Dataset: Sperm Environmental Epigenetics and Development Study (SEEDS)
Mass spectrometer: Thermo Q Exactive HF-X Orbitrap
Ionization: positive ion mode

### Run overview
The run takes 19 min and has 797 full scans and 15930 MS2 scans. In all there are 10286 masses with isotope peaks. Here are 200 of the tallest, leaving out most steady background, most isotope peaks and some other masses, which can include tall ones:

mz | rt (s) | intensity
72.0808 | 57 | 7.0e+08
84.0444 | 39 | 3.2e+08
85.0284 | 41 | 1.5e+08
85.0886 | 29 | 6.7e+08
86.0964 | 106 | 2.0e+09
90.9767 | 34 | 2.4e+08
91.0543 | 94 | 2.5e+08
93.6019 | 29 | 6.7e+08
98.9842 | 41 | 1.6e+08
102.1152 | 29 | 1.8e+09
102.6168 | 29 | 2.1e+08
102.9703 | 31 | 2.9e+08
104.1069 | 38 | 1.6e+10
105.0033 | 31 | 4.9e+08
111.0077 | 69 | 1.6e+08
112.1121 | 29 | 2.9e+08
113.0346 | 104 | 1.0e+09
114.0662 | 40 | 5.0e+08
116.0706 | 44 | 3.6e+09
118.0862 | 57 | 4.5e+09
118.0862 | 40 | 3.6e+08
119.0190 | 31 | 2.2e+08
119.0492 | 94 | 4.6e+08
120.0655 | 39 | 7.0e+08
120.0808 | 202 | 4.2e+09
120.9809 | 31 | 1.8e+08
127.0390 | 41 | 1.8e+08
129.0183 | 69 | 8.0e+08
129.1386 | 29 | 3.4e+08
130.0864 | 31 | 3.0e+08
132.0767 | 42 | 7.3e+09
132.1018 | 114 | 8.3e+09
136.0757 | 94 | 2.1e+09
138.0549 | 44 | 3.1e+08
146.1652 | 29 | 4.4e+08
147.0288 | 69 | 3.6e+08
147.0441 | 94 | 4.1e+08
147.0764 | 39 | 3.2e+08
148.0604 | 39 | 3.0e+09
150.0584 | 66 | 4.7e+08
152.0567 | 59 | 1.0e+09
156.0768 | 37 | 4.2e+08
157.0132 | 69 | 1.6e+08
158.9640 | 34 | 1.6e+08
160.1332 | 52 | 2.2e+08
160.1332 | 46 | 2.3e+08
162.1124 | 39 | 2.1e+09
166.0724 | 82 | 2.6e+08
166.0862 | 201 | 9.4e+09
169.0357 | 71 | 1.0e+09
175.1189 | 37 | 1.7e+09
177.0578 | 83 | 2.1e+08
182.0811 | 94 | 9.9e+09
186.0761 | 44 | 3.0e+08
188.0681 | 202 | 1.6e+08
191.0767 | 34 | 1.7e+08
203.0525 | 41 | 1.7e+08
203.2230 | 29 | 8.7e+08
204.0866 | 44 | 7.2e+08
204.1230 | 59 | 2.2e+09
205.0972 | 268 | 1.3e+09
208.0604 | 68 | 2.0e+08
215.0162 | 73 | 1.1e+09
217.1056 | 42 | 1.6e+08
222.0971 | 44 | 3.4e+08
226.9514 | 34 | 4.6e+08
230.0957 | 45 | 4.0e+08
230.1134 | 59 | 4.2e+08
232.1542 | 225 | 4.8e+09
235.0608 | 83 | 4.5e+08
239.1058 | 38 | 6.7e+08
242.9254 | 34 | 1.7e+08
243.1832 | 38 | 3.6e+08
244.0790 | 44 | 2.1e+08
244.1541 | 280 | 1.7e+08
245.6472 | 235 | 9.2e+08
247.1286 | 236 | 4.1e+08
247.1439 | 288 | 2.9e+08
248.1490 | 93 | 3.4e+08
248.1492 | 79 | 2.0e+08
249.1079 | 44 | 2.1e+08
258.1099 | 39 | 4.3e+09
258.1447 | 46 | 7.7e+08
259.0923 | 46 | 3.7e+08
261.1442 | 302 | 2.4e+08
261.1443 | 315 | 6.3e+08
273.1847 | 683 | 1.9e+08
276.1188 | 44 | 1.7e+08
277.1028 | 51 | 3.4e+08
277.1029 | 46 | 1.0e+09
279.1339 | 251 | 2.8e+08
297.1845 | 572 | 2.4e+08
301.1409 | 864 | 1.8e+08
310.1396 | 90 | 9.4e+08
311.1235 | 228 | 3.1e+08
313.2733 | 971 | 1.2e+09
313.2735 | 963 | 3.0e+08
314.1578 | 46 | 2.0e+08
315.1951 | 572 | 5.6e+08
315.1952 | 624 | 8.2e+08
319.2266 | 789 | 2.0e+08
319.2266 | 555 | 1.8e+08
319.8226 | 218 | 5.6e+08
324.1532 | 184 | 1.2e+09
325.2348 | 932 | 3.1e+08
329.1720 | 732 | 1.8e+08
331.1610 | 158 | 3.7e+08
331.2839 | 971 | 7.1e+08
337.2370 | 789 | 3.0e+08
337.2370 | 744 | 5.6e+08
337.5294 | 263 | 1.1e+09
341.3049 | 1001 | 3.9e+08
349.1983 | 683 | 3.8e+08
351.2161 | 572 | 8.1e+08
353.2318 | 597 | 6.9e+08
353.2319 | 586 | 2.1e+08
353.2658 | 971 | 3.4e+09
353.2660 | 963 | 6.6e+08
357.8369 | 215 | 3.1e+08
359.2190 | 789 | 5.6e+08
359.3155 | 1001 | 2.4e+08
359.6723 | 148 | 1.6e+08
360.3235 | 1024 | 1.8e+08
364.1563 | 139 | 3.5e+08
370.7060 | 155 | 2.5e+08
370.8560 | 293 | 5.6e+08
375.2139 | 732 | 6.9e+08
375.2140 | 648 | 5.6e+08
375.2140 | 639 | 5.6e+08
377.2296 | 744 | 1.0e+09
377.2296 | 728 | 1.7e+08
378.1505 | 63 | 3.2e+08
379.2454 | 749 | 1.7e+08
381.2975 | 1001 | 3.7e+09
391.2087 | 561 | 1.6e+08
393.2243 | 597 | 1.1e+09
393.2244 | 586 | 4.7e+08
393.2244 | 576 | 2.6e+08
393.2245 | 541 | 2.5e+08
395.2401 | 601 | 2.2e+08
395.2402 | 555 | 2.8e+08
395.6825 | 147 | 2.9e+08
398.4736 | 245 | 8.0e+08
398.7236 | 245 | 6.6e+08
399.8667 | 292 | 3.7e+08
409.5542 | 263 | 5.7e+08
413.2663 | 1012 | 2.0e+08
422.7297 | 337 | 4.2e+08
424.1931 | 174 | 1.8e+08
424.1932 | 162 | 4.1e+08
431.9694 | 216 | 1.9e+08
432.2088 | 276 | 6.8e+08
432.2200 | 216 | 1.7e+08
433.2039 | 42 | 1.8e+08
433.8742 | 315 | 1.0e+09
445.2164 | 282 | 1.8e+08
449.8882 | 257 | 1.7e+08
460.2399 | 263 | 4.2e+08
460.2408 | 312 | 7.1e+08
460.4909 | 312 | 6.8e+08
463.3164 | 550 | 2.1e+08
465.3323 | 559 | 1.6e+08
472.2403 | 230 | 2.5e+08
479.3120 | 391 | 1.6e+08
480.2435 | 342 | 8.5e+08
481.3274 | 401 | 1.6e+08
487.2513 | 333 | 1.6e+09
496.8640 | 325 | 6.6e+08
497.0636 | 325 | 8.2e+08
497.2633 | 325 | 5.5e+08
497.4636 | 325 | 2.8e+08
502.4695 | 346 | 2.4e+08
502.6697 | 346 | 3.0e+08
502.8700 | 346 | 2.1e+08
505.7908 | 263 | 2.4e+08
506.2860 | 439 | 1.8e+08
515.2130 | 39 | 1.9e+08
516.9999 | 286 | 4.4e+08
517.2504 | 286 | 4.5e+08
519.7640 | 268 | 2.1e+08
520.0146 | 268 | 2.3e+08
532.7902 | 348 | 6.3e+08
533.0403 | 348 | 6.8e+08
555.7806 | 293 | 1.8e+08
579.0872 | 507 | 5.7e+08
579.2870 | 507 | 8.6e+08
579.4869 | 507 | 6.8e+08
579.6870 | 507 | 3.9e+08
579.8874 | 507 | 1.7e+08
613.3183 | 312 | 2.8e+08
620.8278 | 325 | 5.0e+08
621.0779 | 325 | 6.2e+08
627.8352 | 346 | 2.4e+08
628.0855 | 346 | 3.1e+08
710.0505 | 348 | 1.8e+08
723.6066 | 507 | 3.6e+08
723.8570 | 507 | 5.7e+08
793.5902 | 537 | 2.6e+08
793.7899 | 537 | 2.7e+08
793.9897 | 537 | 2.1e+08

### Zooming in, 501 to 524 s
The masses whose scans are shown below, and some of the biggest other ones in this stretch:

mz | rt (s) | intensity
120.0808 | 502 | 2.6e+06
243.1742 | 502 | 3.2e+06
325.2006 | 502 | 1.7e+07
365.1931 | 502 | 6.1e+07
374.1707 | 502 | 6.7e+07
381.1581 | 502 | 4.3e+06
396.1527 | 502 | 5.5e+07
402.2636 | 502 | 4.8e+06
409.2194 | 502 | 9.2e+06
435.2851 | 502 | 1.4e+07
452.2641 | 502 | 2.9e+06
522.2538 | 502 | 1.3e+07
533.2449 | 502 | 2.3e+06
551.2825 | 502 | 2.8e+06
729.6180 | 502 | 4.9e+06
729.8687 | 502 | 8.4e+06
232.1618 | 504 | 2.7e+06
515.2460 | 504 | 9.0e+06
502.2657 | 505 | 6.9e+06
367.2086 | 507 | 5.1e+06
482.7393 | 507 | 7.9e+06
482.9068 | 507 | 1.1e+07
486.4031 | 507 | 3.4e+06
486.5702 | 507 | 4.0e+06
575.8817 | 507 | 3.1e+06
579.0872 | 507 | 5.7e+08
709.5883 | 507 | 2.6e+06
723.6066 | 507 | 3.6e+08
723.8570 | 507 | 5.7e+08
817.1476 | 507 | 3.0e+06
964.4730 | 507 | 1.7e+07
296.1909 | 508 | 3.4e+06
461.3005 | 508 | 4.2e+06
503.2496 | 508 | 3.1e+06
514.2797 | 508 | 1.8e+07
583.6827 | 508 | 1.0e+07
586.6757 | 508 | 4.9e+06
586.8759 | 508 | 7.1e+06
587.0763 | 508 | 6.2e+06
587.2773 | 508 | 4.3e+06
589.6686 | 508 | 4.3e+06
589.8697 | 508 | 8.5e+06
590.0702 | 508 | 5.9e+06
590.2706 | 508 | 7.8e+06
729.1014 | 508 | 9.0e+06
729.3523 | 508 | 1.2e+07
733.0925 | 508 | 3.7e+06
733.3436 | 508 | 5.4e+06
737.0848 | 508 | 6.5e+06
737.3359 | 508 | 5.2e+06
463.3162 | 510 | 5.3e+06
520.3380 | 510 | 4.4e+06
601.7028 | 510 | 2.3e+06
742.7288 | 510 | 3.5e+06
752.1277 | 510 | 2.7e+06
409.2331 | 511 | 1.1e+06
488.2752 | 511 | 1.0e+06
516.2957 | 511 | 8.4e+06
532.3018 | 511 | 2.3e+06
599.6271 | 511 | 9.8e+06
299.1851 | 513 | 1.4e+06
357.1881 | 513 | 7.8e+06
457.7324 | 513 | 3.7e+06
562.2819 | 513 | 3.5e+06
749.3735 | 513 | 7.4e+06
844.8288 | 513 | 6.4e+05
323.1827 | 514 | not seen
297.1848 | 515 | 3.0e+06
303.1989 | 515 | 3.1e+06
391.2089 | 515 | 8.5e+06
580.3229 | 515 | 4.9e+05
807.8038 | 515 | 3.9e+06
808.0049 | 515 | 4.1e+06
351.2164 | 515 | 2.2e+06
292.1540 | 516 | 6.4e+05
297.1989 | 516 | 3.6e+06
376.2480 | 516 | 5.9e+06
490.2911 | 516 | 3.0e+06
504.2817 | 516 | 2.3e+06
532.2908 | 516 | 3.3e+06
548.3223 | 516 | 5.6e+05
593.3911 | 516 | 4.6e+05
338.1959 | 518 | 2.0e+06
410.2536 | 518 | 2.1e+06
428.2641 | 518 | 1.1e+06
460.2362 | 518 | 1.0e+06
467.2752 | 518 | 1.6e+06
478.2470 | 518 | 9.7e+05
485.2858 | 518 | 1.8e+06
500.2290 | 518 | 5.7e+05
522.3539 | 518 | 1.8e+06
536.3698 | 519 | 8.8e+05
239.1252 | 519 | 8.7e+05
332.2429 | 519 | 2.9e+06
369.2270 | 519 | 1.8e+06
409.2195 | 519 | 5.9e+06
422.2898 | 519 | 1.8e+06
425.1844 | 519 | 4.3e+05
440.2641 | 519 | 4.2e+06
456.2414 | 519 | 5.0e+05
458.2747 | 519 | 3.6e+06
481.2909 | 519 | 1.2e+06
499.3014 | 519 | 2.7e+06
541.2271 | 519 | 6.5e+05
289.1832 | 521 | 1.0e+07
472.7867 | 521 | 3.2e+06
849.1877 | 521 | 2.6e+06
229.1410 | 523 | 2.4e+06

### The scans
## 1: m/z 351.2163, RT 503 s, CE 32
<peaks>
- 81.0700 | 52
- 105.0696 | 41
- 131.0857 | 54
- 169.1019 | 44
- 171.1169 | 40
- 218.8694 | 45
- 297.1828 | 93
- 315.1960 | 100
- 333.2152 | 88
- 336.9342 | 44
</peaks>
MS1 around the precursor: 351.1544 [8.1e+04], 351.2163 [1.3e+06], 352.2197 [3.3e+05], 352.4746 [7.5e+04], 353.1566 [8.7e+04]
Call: Mass differences fit 2 H2O to 315.1960. Fragments with one fitting formula: 171.1169 C13H15+, 169.1019 C13H13+, 131.0857 C10H11+, 105.0696 C8H9+, 81.0700 C6H9+.

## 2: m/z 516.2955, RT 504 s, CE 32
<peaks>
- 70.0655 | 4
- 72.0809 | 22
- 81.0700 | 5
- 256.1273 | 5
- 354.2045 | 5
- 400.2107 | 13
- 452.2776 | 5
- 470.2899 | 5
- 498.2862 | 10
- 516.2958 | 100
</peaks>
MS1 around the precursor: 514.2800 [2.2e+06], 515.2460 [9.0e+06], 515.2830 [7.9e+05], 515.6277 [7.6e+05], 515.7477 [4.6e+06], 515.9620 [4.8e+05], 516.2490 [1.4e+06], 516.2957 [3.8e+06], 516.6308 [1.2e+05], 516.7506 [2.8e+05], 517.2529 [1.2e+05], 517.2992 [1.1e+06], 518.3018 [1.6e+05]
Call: Best ion formula, uncertain: C29H42NO7+. Estimated probability 0.50. The spectrum may be mixed.
Structure candidates for C29H41NO7 [M+H]+, most likely first: CCC(C)C(C(=O)O)N1Cc2c(cc(O)c3c2OC2(C3)C(C)CCC3C(C)(C)C(O)C(O)CC32C)C1=O, p=0.12; not listed, p=0.88
Peaks: 70.0655: C4H8N+; 72.0809: C4H10N+; 81.0700: C6H9+; 354.2045: C19H30O6+•; 400.2107: C23H30NO5+; 452.2776: C25H40O7+•; 470.2899: C28H40NO5+ loss of CH2O2; 498.2862: C29H40NO6+ loss of H2O; 516.2958: C29H42NO7+ (precursor)

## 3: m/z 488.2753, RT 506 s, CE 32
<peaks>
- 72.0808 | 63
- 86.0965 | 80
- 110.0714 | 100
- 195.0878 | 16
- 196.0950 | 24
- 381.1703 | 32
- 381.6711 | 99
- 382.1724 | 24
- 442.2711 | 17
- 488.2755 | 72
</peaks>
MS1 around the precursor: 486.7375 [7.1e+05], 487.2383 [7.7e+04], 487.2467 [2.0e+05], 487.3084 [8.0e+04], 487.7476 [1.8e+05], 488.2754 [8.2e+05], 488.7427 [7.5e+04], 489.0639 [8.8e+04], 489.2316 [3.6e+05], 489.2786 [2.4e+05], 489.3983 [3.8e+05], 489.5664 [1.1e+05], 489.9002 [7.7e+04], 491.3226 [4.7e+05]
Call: Best ion formula, uncertain: C26H38N3O6+. This ion alone may not settle the call. Estimated probability 0.65.
Peaks: 72.0808: C4H10N+; 86.0965: C5H12N+; 110.0714: C5H8N3+; 381.1703: C23H25O5+; 442.2711: C25H36N3O4+ loss of CH2O2; 488.2755: C26H38N3O6+ (precursor)

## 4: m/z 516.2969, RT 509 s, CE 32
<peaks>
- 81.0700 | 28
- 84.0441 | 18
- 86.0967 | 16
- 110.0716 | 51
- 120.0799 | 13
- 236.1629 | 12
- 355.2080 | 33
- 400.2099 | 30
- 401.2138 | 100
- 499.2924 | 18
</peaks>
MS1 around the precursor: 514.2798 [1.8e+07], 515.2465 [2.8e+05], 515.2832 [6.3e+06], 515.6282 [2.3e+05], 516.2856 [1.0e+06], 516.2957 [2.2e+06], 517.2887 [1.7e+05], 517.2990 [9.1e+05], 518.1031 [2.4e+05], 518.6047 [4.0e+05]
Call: Best ion formula, uncertain: C29H42NO7+. A better scan would help confirm this.

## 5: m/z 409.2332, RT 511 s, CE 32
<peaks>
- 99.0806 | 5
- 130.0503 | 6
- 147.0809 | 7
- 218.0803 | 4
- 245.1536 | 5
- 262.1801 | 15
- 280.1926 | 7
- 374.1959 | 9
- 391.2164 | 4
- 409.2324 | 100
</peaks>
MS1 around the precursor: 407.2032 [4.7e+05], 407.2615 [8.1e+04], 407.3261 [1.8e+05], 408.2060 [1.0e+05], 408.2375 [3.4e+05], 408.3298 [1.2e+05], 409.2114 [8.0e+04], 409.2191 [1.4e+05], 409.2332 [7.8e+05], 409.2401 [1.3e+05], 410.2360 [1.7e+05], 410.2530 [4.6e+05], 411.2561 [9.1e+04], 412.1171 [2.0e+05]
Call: The ion is C21H33N2O6+. Estimated probability 0.98.
Peaks: 99.0806: C6H11O+; 130.0503: C5H8NO3+; 147.0809: C10H11O+; 245.1536: C16H21O2+; 262.1801: C16H24NO2+; 280.1926: C19H24N2+•; 374.1959: C21H28NO5+ loss of H2O + NH3; 409.2324: C21H33N2O6+ (precursor)

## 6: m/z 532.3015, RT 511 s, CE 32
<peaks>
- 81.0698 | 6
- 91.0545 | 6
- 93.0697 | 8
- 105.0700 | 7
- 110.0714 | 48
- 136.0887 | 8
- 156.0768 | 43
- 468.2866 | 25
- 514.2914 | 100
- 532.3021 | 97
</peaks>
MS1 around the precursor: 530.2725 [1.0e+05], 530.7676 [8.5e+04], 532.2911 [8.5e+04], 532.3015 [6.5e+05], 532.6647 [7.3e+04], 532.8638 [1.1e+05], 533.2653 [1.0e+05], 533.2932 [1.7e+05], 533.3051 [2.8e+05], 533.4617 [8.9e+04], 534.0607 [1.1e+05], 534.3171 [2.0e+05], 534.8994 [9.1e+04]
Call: Ion C28H42N3O7+, likely [M+H]+ of C28H41N3O7; structure open. Estimated probability 0.93.
Structure candidates for C28H41N3O7 [M+H]+, most likely first: CCC=CCC(O)C=CC1OC(C(O)CC=CCC=CCCC(=O)NC(Cc2cnc[nH]2)C(=O)O)CC1O (in silico), p=0.13; not listed, p=0.87
Peaks: 81.0698: C6H9+; 91.0545: C7H7+; 93.0697: C7H9+; 105.0700: C8H9+; 110.0714: C5H8N3+; 156.0768: C6H10N3O2+; 468.2866: C27H38N3O4+ loss of CH2O2 + H2O; 514.2914: C28H40N3O6+ loss of H2O; 532.3021: C28H42N3O7+ (precursor)

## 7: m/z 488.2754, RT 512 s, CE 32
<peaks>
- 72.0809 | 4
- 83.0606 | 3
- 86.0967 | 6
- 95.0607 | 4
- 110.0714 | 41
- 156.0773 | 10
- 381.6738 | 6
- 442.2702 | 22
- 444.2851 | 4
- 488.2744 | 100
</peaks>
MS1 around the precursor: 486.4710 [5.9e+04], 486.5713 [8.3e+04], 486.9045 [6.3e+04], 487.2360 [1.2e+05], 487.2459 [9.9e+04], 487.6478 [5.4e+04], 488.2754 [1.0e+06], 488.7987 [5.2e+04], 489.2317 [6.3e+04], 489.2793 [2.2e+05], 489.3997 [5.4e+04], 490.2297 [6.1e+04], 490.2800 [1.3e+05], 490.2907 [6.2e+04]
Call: Best ion formula, uncertain: C26H38N3O6+. Estimated probability 0.66.
Peaks: 72.0809: C4H10N+; 83.0606: C4H7N2+; 86.0967: C5H12N+; 95.0607: C5H7N2+; 110.0714: C5H8N3+; 156.0773: C6H10N3O2+; 442.2702: C25H36N3O4+ loss of CH2O2; 444.2851: C25H38N3O4+ loss of CO2; 488.2744: C26H38N3O6+ (precursor)

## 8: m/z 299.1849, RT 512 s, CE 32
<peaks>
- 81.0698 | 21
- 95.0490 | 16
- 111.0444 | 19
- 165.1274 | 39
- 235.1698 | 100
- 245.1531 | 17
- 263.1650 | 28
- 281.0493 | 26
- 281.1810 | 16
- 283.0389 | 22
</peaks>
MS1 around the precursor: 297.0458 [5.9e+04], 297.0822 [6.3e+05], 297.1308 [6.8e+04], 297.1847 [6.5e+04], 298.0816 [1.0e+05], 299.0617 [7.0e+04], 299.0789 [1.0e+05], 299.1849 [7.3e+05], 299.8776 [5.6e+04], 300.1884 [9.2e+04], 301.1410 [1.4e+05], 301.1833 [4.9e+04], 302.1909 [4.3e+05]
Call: The ion is C16H27O5+. Estimated probability 0.99.
Peaks: 81.0698: C6H9+; 95.0490: C6H7O+; 111.0444: C6H7O2+; 165.1274: C11H17O+; 235.1698: C15H23O2+ loss of CH2O2 + H2O; 245.1531: C16H21O2+ loss of 3 H2O; 263.1650: C16H23O3+ loss of 2 H2O

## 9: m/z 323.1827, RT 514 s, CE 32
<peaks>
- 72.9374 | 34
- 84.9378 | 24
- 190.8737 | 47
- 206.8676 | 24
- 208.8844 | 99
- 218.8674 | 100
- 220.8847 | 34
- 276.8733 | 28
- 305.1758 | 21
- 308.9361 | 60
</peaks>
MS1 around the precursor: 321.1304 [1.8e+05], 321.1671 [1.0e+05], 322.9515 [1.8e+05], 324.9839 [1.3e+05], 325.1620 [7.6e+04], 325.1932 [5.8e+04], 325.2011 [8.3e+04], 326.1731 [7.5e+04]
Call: No annotation.

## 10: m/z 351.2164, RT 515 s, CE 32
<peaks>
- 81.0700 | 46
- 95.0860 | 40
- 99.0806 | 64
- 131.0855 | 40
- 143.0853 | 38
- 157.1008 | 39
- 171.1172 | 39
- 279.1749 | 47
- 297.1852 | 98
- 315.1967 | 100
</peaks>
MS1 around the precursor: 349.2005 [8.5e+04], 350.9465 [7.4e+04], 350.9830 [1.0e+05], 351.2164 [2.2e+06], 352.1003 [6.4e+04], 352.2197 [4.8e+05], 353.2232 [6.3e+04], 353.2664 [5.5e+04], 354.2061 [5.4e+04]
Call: The ion is C20H31O5+. Estimated probability 1.00.
Peaks: 81.0700: C6H9+; 95.0860: C7H11+; 99.0806: C6H11O+; 131.0855: C10H11+; 143.0853: C11H11+; 157.1008: C12H13+; 171.1172: C13H15+; 279.1749: C20H23O+; 297.1852: C20H25O2+ loss of 3 H2O; 315.1967: C20H27O3+ loss of 2 H2O

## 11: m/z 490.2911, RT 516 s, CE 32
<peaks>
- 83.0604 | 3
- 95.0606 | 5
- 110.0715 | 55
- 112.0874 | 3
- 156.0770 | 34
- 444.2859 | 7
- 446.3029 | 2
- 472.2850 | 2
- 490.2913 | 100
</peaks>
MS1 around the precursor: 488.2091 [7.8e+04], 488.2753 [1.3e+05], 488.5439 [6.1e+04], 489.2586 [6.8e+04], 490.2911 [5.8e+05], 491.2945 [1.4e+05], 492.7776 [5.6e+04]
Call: Level 3: related to the [M+H]+ ion of His-bMCA, CC(CCC(=O)NC(Cc1c[nH]cn1)C(=O)O)C1CCC2C3C(O)C(O)C4CC(O)CCC4(C)C3CCC12C, with -C4H8 (-56.0626 Da). Ion C26H40N3O6+, neutral C26H39N3O6. Treat the relationship as a lead only.
Peaks: 83.0604: C4H7N2+; 95.0606: C5H7N2+; 110.0715: C5H8N3+; 156.0770: C6H10N3O2+; 444.2859: C25H38N3O4+ loss of CH2O2; 490.2913: C26H40N3O6+ (precursor)

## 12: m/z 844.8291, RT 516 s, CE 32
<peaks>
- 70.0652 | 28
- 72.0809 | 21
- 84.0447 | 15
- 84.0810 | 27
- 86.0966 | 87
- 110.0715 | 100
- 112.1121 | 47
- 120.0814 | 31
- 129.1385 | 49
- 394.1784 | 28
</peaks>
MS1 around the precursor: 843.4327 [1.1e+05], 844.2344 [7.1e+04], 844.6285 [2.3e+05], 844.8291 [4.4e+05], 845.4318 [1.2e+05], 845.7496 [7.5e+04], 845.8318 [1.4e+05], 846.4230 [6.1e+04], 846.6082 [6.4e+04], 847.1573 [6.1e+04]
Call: Fragments with one fitting formula: 129.1385 C7H17N2+, 120.0814 C8H10N+, 112.1121 C7H14N+, 110.0715 C5H8N3+, 86.0966 C5H12N+, 84.0810 C5H10N+, 84.0447 C4H6NO+, 72.0809 C4H10N+, 70.0652 C4H8N+.

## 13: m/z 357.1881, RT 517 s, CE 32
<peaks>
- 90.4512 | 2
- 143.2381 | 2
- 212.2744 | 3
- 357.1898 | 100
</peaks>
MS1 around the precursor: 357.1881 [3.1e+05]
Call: Best ion formula, uncertain: C16H30NaO7+. A better scan would help confirm this.

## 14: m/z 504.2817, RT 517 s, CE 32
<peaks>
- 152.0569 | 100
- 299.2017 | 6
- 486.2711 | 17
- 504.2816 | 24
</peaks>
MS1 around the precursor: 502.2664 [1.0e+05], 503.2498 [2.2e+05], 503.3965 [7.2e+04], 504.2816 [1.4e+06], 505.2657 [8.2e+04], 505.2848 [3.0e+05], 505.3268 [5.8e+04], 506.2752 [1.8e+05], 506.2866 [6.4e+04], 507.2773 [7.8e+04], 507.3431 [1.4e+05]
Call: Ion C25H38N5O6+, likely [M+H]+ of C25H37N5O6; structure open. Estimated probability 0.78. Class: Fatty Acyls.
Structure candidates for C25H37N5O6 [M+H]+, most likely first: O=C(CCCCCCC1C(=O)CC(O)C1C=CC(O)CCCCCO)Nc1nc2[nH]cnc2c(=O)[nH]1 (in silico), p=0.14; not listed, p=0.86
Peaks: 152.0569: C5H6N5O+; 299.2017: C20H27O2+; 486.2711: C25H36N5O5+ loss of H2O; 504.2816: C25H38N5O6+ (precursor)

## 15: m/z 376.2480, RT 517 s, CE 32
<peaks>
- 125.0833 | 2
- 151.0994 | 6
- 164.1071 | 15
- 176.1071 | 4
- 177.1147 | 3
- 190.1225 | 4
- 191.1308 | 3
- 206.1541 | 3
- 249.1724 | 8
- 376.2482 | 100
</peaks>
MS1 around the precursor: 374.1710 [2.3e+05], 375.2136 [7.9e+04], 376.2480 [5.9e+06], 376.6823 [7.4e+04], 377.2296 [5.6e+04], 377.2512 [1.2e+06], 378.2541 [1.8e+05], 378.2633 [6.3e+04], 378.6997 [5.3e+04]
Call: The ion is C22H34NO4+. Estimated probability 1.00.
Peaks: 151.0994: C9H13NO+•; 164.1071: C10H14NO+; 176.1071: C11H14NO+; 190.1225: C12H16NO+; 191.1308: C12H17NO+•; 206.1541: C13H20NO+; 249.1724: C15H23NO2+•; 376.2482: C22H34NO4+ (precursor)

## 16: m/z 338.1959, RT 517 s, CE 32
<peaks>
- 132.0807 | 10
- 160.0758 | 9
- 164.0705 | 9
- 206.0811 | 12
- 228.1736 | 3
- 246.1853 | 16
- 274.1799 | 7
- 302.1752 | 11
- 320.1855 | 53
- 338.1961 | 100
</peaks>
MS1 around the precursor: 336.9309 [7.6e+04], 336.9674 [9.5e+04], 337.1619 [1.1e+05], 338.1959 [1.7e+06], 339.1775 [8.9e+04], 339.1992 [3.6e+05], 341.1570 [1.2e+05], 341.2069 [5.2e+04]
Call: Ion C18H28NO5+, likely [M+H]+ of C18H27NO5; structure open. Estimated probability 0.73.
Peaks: 132.0807: C9H10N+; 160.0758: C10H10NO+; 164.0705: C9H10NO2+; 206.0811: C11H12NO3+; 246.1853: C16H24NO+ loss of C2H4O4; 274.1799: C17H24NO2+ loss of CH2O2 + H2O; 302.1752: C18H24NO3+ loss of 2 H2O; 320.1855: C18H26NO4+ loss of H2O; 338.1961: C18H28NO5+ (precursor)

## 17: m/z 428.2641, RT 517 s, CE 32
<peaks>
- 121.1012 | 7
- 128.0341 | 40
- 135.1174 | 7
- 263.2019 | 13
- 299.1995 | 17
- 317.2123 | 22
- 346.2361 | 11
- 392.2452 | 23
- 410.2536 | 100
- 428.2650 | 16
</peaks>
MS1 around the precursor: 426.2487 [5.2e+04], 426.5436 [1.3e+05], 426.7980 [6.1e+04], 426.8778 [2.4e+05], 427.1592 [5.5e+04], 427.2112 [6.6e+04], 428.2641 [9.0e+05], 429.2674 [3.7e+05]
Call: The ion is C22H38NO7+. Estimated probability 0.98.
Peaks: 121.1012: C9H13+; 128.0341: C5H6NO3+; 135.1174: C10H15+; 317.2123: C20H29O3+; 410.2536: C22H36NO6+ loss of H2O; 428.2650: C22H38NO7+ (precursor)

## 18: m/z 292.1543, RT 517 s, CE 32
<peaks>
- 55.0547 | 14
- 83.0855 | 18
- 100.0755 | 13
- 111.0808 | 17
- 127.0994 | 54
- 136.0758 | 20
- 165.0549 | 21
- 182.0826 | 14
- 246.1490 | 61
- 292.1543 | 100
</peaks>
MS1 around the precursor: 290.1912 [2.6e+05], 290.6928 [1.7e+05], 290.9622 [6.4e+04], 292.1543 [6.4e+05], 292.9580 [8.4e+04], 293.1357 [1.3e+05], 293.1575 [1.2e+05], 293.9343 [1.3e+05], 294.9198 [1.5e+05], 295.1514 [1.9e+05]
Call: The ion is C16H22NO4+. Estimated probability 0.97. Class: Carboxylic acids and derivatives.
Peaks: 55.0547: C4H7+; 83.0855: C6H11+; 100.0755: C5H10NO+; 111.0808: C7H11O+; 136.0758: C8H10NO+; 165.0549: C9H9O3+; 246.1490: C15H20NO2+ loss of CH2O2; 292.1543: C16H22NO4+ (precursor)

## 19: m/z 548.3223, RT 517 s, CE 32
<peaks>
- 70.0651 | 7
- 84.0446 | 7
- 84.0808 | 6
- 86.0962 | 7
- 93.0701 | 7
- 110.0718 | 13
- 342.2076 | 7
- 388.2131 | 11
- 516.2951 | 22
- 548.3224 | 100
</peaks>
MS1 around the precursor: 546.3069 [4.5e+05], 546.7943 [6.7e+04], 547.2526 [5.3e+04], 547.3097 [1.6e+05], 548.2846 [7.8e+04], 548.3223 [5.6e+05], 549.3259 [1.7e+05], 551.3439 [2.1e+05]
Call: Best ion formula, uncertain: C30H46NO8+. A better scan would help confirm this. Estimated probability 0.75.
Peaks: 70.0651: C4H8N+; 84.0446: C4H6NO+; 84.0808: C5H10N+; 86.0962: C5H12N+; 93.0701: C7H9+; 342.2076: C21H28NO3+; 388.2131: C22H30NO5+; 516.2951: C29H42NO7+ loss of CH4O; 548.3224: C30H46NO8+ (precursor)

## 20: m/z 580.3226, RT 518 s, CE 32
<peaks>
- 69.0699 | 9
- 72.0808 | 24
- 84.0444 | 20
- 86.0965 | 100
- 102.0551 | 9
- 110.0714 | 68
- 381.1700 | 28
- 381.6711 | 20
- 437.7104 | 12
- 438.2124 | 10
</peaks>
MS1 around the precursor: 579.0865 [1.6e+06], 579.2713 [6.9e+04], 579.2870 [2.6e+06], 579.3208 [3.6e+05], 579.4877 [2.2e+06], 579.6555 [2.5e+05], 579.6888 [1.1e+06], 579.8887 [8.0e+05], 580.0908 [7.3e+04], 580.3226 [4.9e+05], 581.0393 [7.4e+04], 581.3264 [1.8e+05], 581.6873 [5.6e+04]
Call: Fragments with one fitting formula: 110.0714 C5H8N3+, 102.0551 C4H8NO2+, 86.0965 C5H12N+, 84.0444 C4H6NO+, 72.0808 C4H10N+, 69.0699 C5H9+. The spectrum may be mixed.

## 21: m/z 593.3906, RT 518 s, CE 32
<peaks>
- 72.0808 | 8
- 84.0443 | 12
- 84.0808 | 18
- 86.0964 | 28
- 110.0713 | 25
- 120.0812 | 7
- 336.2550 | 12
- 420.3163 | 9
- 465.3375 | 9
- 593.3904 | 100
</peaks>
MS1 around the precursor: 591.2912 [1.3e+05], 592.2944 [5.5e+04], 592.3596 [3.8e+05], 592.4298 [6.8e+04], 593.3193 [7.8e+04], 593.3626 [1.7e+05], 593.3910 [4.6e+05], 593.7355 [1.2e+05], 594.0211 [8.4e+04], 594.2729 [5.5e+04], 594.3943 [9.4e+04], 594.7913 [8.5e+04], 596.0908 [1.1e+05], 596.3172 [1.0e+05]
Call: Fragments with one fitting formula: 120.0812 C8H10N+, 110.0713 C5H8N3+, 86.0964 C5H12N+, 84.0808 C5H10N+, 84.0443 C4H6NO+, 72.0808 C4H10N+. The spectrum may be mixed.

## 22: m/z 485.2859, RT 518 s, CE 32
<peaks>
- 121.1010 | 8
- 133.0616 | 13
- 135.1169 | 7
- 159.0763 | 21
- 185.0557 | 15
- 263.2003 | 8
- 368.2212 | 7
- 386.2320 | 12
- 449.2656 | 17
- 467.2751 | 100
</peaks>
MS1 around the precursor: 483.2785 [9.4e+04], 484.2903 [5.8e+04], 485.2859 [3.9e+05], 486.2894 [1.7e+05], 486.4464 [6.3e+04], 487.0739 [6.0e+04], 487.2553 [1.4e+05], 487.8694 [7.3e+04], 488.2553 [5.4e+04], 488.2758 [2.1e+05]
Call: Ion C24H41N2O8+, likely [M+H]+ of C24H40N2O8; structure open. Estimated probability 0.75.
Peaks: 121.1010: C9H13+; 133.0616: C4H9N2O3+; 135.1169: C10H15+; 159.0763: C6H11N2O3+; 185.0557: C7H9N2O4+; 263.2003: C17H27O2+; 368.2212: C23H30NO3+; 386.2320: C23H32NO4+; 449.2656: C24H37N2O6+ loss of 2 H2O; 467.2751: C24H39N2O7+ loss of H2O

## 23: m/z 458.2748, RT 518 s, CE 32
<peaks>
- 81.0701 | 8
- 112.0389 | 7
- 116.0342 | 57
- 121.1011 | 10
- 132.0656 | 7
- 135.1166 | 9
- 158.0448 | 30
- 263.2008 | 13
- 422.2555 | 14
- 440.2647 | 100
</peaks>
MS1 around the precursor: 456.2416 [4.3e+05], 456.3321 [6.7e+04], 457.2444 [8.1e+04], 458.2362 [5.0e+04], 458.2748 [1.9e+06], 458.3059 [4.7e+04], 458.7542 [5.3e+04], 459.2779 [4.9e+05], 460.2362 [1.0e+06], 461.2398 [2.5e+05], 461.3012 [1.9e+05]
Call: Best ion formula, uncertain: C23H40NO8+. Estimated probability 0.86.
Peaks: 81.0701: C6H9+; 112.0389: C5H6NO2+; 116.0342: C4H6NO3+; 121.1011: C9H13+; 132.0656: C5H10NO3+; 135.1166: C10H15+; 158.0448: C6H8NO4+; 263.2008: C17H27O2+; 422.2555: C23H36NO6+ loss of 2 H2O; 440.2647: C23H38NO7+ loss of H2O

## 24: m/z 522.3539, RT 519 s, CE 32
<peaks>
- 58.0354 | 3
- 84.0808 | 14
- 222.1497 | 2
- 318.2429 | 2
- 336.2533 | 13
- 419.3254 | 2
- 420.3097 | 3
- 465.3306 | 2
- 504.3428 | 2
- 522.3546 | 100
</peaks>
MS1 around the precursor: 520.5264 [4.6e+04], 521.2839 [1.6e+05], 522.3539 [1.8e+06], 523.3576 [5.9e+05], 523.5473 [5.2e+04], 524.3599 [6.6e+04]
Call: Best ion formula, uncertain: C28H48N3O6+. A better scan would help confirm this. Estimated probability 0.72.
Peaks: 84.0808: C5H10N+; 222.1497: C13H20NO2+; 318.2429: C20H32NO2+; 336.2533: C20H34NO3+; 420.3097: C25H42NO4+; 504.3428: C28H46N3O5+ loss of H2O; 522.3546: C28H48N3O6+ (precursor)

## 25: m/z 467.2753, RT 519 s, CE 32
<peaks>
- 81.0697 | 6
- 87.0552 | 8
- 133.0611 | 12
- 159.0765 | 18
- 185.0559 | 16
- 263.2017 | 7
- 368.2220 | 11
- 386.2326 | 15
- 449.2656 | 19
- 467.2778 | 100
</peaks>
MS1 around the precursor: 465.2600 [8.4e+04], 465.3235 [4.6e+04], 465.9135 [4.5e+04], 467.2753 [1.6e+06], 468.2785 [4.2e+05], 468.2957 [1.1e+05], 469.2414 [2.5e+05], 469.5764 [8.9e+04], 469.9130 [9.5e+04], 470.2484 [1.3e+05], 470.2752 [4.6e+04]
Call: Comes out with scan 22, and together they fit one molecule, C24H40N2O8, as [M+H]+ there and [M+H-H2O]+ here. That would make the ion C24H39N2O7+.
Peaks: 81.0697: C6H9+; 87.0552: C3H7N2O+; 133.0611: C4H9N2O3+; 159.0765: C6H11N2O3+; 185.0559: C7H9N2O4+; 263.2017: C17H27O2+; 368.2220: C23H30NO3+; 386.2326: C23H32NO4+; 449.2656: C24H37N2O6+ loss of H2O; 467.2778: C24H39N2O7+ (precursor)

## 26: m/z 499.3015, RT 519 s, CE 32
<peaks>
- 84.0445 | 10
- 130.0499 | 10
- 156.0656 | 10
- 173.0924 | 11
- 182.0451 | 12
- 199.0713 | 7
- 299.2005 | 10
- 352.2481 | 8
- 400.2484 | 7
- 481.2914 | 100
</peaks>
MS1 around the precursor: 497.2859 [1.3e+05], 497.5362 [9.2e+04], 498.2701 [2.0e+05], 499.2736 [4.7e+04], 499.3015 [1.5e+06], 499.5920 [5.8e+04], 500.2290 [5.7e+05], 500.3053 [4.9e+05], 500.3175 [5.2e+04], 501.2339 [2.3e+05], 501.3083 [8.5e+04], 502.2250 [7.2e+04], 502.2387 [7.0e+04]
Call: Ion C25H43N2O8+, likely [M+H]+ of C25H42N2O8; structure open. Estimated probability 0.92.
Peaks: 84.0445: C4H6NO+; 130.0499: C5H8NO3+; 156.0656: C7H10NO3+; 173.0924: C7H13N2O3+; 182.0451: C8H8NO4+; 199.0713: C8H11N2O4+; 352.2481: C20H34NO4+; 400.2484: C24H34NO4+; 481.2914: C25H41N2O7+ loss of H2O

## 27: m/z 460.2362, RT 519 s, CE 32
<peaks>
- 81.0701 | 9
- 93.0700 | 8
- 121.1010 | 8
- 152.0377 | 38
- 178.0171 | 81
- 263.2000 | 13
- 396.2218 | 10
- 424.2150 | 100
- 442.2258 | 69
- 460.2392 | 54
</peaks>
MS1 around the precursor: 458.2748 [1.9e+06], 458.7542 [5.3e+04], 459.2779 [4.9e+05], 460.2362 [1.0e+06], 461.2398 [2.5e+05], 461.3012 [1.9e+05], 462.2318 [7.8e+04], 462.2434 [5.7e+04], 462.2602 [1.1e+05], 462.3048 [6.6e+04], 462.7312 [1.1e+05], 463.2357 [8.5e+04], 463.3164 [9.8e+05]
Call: Mass differences fit H2O to 442.2258, 2 H2O to 424.2150. Candidate ion formulas, none certain: C22H38NO7S+ 0.68. The first would be C22H37NO7S as [M+H]+. If C22H38NO7S+: assigned ions: 442.2258 C22H36NO6S+, 424.2150 C22H34NO5S+, 396.2218 C21H34NO4S+, 263.2000 C17H27O2+, 178.0171 C5H8NO4S+, 152.0377 C4H10NO3S+, 121.1010 C9H13+, 93.0700 C7H9+, 81.0701 C6H9+.

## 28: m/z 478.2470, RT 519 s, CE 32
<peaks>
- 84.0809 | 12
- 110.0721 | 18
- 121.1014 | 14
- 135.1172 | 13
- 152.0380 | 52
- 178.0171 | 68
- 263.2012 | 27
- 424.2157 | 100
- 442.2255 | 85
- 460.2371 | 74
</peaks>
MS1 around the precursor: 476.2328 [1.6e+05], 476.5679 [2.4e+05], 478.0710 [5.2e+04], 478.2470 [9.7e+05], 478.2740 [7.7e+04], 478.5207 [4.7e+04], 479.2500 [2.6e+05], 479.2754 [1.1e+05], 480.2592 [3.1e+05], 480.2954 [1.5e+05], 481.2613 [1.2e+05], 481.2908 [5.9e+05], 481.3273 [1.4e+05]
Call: Mass differences fit H2O to 460.2371, 2 H2O to 442.2255, 3 H2O to 424.2157. Fragments with one fitting formula: 135.1172 C10H15+, 121.1014 C9H13+, 84.0809 C5H10N+.

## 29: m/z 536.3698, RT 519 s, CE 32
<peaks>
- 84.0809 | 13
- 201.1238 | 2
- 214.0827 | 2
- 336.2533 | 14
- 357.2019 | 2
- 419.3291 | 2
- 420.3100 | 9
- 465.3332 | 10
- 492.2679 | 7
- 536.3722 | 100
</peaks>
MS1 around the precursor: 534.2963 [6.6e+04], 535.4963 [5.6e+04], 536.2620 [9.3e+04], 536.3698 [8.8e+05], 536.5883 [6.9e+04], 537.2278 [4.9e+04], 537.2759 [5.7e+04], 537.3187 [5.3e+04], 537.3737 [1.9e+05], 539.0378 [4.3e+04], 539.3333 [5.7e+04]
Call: Candidate ion formulas, none certain: C29H50N3O6+ 0.52. The first would be C29H49N3O6 as [M+H]+. If C29H50N3O6+: fragments: 465.3332 C26H45N2O5+, 420.3100 C25H42NO4+, 357.2019 C17H29N2O6+, 336.2533 C20H34NO3+, 214.0827 C8H12N3O4+, 201.1238 C9H17N2O3+, 84.0809 C5H10N+.

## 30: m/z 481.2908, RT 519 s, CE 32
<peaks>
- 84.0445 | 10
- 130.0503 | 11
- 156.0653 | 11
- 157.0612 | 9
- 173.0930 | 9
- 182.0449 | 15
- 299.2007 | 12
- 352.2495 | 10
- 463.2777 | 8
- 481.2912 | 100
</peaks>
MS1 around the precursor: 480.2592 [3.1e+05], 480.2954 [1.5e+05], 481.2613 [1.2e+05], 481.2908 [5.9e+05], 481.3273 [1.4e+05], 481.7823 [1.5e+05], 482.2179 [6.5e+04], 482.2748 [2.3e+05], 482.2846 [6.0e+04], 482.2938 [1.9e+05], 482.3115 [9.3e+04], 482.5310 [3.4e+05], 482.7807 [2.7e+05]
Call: Appears at about the same time as scan 26, and the two masses fit one molecule, C25H42N2O8, as [M+H]+ there and [M+H-H2O]+ here. So this ion is probably C25H41N2O7+.
Peaks: 84.0445: C4H6NO+; 130.0503: C5H8NO3+; 156.0653: C7H10NO3+; 157.0612: C6H9N2O3+; 173.0930: C7H13N2O3+; 182.0449: C8H8NO4+; 299.2007: C20H27O2+; 352.2495: C20H34NO4+; 481.2912: C25H41N2O7+ (precursor)

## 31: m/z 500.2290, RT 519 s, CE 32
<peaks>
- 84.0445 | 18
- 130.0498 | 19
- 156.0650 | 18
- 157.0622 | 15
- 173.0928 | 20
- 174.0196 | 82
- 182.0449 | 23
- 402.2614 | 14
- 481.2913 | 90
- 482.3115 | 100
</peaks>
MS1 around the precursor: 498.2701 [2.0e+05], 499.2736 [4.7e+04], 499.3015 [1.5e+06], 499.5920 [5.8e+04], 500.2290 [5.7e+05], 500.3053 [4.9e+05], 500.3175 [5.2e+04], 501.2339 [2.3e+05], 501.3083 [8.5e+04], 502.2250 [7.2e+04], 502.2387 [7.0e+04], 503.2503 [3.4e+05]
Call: Fragments with one fitting formula: 173.0928 C7H13N2O3+, 130.0498 C5H8NO3+, 84.0445 C4H6NO+. The spectrum may be mixed.

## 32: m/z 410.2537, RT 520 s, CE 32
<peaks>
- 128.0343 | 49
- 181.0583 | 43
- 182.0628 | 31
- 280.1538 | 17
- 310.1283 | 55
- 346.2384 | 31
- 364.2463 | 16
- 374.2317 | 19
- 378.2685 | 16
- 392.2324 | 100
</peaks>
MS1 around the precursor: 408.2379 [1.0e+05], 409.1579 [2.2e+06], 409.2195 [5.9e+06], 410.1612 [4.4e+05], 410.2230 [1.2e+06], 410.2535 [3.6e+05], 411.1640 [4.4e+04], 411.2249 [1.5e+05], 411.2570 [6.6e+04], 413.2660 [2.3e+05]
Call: Appears at about the same time as scan 17, whose fragments include this mass, so it may be a piece formed before the scan. Going by this scan only: The ion is C22H36NO6+. A better scan would help confirm this. Estimated probability 0.97. The spectrum may be mixed.
Peaks: 128.0343: C5H6NO3+; 280.1538: C15H22NO4+; 310.1283: C15H20NO6+; 346.2384: C21H32NO3+ loss of CH2O2 + H2O; 374.2317: C22H32NO4+ loss of 2 H2O

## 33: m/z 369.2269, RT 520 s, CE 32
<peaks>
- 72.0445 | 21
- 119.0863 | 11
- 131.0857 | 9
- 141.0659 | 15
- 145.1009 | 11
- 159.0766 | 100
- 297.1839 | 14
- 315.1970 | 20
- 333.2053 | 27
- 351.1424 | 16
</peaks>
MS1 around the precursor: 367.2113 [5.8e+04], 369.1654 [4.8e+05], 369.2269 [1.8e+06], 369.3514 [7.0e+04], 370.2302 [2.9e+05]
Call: Ion C20H33O6+, likely [M+H]+ of C20H32O6; structure open. Some main peaks are unassigned, so the spectrum may be mixed.

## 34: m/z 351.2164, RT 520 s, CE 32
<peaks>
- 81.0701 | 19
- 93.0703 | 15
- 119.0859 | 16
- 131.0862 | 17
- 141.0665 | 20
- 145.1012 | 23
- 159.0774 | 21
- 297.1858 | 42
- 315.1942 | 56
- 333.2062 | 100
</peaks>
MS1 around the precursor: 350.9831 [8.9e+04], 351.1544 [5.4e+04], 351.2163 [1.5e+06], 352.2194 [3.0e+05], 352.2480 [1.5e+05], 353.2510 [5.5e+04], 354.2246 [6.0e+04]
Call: Ion C20H31O5+, likely [M+H]+ of C20H30O5; structure open. Estimated probability 0.72.
Peaks: 81.0701: C6H9+; 93.0703: C7H9+; 119.0859: C9H11+; 131.0862: C10H11+; 145.1012: C11H13+; 297.1858: C20H25O2+ loss of 3 H2O; 333.2062: C20H29O4+ loss of H2O

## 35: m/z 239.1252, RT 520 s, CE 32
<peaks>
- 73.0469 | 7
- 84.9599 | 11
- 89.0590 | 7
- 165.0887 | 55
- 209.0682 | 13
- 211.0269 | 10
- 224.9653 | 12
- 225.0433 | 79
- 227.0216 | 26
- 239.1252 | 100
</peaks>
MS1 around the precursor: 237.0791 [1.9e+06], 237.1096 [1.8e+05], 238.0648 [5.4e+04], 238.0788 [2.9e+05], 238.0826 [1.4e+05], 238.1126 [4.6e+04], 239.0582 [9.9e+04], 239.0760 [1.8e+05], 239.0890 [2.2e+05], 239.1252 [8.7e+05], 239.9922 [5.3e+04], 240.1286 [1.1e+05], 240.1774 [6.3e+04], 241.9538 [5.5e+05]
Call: Likely siloxane background ion. Estimated probability 0.95.

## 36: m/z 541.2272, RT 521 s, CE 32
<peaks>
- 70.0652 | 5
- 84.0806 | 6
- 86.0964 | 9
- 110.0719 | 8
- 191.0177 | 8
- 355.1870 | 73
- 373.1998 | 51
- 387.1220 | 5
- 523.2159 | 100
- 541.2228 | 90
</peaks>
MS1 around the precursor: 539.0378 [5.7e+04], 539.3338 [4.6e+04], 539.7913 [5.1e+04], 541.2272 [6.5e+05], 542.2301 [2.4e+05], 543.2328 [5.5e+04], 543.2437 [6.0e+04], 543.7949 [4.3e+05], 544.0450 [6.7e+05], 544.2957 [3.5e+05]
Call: Mass differences fit H2O to 523.2159. Fragments with one fitting formula: 86.0964 C5H12N+, 84.0806 C5H10N+, 70.0652 C4H8N+.

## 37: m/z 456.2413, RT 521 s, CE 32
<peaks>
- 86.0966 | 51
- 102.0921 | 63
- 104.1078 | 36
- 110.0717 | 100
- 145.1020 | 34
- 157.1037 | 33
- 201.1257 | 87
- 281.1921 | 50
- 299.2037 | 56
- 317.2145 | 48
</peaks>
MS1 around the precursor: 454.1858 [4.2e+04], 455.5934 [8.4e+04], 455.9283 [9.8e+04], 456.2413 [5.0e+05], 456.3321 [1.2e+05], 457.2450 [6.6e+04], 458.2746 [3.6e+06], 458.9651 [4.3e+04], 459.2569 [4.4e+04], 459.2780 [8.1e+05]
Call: The ion is C23H38NO6S+. A better scan would help confirm this. Estimated probability 0.97.
Peaks: 86.0966: C5H12N+; 102.0921: C5H12NO+; 104.1078: C5H14NO+; 145.1020: C11H13+; 157.1037: C9H17S+; 299.2037: C17H31O2S+; 317.2145: C17H33O3S+

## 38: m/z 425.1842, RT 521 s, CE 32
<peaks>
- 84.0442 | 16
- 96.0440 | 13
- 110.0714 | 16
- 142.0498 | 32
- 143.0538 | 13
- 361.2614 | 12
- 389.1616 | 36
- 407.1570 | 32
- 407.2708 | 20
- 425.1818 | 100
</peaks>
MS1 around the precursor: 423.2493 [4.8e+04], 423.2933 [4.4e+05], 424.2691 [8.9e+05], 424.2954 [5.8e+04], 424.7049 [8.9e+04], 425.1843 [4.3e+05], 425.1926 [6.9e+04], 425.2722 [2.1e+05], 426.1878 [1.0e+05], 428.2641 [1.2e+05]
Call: Fragments with one fitting formula: 142.0498 C6H8NO3+, 110.0714 C5H8N3+, 84.0442 C4H6NO+.

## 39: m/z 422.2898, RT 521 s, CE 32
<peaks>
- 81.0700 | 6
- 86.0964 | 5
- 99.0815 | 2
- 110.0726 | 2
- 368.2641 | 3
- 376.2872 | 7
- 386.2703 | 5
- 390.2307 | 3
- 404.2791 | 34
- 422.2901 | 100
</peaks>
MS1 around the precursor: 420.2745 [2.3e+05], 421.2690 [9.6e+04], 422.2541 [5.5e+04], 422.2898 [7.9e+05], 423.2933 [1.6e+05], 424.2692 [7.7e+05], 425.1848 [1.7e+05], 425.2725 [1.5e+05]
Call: The ion is C24H40NO5+. Estimated probability 0.99.
Peaks: 81.0700: C6H9+; 86.0964: C5H12N+; 99.0815: C6H11O+; 386.2703: C24H36NO3+ loss of 2 H2O; 404.2791: C24H38NO4+ loss of H2O; 422.2901: C24H40NO5+ (precursor)

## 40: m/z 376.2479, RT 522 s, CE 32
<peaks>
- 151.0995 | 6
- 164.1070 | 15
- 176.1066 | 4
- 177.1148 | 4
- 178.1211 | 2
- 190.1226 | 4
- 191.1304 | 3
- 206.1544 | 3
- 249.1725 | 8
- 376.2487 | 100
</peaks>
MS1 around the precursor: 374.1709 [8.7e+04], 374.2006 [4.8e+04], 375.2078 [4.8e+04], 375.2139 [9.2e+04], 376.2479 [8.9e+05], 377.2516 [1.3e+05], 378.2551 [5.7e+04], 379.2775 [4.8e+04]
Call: The ion is C22H34NO4+. Estimated probability 1.00.
Peaks: 151.0995: C9H13NO+•; 164.1070: C10H14NO+; 176.1066: C11H14NO+; 190.1226: C12H16NO+; 191.1304: C12H17NO+•; 206.1544: C13H20NO+; 249.1725: C15H23NO2+•; 376.2487: C22H34NO4+ (precursor)

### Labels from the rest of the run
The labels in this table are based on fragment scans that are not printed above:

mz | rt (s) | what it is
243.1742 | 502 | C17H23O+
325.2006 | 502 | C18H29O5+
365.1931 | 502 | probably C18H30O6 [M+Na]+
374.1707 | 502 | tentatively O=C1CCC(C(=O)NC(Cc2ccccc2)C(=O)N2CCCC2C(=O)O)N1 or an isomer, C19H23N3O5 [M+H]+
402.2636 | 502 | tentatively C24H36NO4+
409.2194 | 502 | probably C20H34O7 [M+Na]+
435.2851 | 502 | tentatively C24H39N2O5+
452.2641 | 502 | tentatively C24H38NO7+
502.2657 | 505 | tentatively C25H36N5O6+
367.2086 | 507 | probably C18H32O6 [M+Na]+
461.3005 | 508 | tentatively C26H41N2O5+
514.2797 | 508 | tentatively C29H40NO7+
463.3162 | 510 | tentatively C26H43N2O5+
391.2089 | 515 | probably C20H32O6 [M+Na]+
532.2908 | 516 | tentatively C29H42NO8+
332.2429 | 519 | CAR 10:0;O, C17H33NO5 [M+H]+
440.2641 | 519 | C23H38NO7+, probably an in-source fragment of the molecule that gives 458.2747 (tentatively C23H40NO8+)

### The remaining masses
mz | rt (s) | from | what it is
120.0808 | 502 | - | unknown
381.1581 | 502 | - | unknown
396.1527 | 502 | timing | probably [M+Na]+ of the molecule that gives 374.1707 (C19H23N3O5)
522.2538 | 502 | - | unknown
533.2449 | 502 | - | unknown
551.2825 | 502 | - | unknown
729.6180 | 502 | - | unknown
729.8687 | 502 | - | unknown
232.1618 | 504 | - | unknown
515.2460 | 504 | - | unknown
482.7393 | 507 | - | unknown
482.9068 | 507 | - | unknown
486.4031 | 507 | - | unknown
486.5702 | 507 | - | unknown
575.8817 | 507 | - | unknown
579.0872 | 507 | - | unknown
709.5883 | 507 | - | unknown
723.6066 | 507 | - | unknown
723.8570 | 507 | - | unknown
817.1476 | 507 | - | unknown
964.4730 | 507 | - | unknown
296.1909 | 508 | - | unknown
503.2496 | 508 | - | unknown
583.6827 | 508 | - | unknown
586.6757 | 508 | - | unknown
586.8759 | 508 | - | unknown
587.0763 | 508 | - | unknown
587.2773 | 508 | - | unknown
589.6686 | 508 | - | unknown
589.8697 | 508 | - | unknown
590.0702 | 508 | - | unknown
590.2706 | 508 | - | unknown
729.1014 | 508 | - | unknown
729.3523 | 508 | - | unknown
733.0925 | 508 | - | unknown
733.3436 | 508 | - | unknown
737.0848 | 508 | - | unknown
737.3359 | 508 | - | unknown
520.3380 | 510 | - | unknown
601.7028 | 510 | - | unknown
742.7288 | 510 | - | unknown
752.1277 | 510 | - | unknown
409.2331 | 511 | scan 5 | C21H33N2O6+
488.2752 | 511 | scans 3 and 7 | tentatively C26H38N3O6+
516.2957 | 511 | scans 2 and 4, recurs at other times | tentatively C29H42NO7+ (the spectrum may be mixed) (perhaps background, or a peak's tail)
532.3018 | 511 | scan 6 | probably C28H41N3O7 [M+H]+
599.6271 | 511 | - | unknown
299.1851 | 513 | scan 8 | C16H27O5+
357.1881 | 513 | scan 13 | tentatively C16H30NaO7+
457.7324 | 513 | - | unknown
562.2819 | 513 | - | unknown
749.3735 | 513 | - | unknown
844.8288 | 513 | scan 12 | unknown
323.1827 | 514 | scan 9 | unknown
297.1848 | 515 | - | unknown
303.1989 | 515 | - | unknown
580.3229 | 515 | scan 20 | unknown
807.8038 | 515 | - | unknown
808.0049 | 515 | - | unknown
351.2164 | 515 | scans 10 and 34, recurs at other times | probably C20H30O5 [M+H]+ (perhaps background, or a peak's tail)
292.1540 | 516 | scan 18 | C16H22NO4+
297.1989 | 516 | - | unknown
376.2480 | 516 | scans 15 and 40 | C22H34NO4+
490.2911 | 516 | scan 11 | probably C26H39N3O6 [M+H]+
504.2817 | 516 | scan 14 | probably C25H37N5O6 [M+H]+
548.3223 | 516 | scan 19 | tentatively C30H46NO8+
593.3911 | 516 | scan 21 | unknown
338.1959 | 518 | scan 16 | probably C18H27NO5 [M+H]+
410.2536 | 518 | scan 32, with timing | C22H36NO6+, probably an in-source fragment of the molecule that gives 428.2641 (C22H38NO7+)
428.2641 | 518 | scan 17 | C22H38NO7+
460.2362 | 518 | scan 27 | unknown
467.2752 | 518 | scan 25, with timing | probably [M+H-H2O]+ of the molecule that gives 485.2858 (C24H40N2O8)
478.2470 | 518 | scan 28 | unknown
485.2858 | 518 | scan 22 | probably C24H40N2O8 [M+H]+
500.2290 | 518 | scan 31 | unknown
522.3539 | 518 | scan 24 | tentatively C28H48N3O6+
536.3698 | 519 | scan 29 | unknown
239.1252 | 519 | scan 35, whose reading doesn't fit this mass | unknown
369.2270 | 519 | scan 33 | probably C20H32O6 [M+H]+ (the spectrum may be mixed)
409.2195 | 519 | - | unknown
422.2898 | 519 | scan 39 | C24H40NO5+
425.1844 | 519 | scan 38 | unknown
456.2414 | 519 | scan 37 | probably C23H38NO6S+
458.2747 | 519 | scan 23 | tentatively C23H40NO8+
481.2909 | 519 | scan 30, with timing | probably [M+H-H2O]+ of the molecule that gives 499.3014 (C25H42N2O8)
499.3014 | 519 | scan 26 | probably C25H42N2O8 [M+H]+
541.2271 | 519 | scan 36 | unknown
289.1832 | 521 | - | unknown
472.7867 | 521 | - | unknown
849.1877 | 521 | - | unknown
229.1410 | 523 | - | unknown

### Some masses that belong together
- At 502 s, 2 masses probably come from one molecule, tentatively O=C1CCC(C(=O)NC(Cc2ccccc2)C(=O)N2CCCC2C(=O)O)N1 or an isomer (C19H23N3O5): 374.1707 [M+H]+ and 396.1527 [M+Na]+.
- At 518 s, 2 masses probably come from one molecule, C24H40N2O8: 485.2858 [M+H]+ and 467.2752 [M+H-H2O]+.
- At 519 s, 2 masses probably come from one molecule, C25H42N2O8: 499.3014 [M+H]+ and 481.2909 [M+H-H2O]+.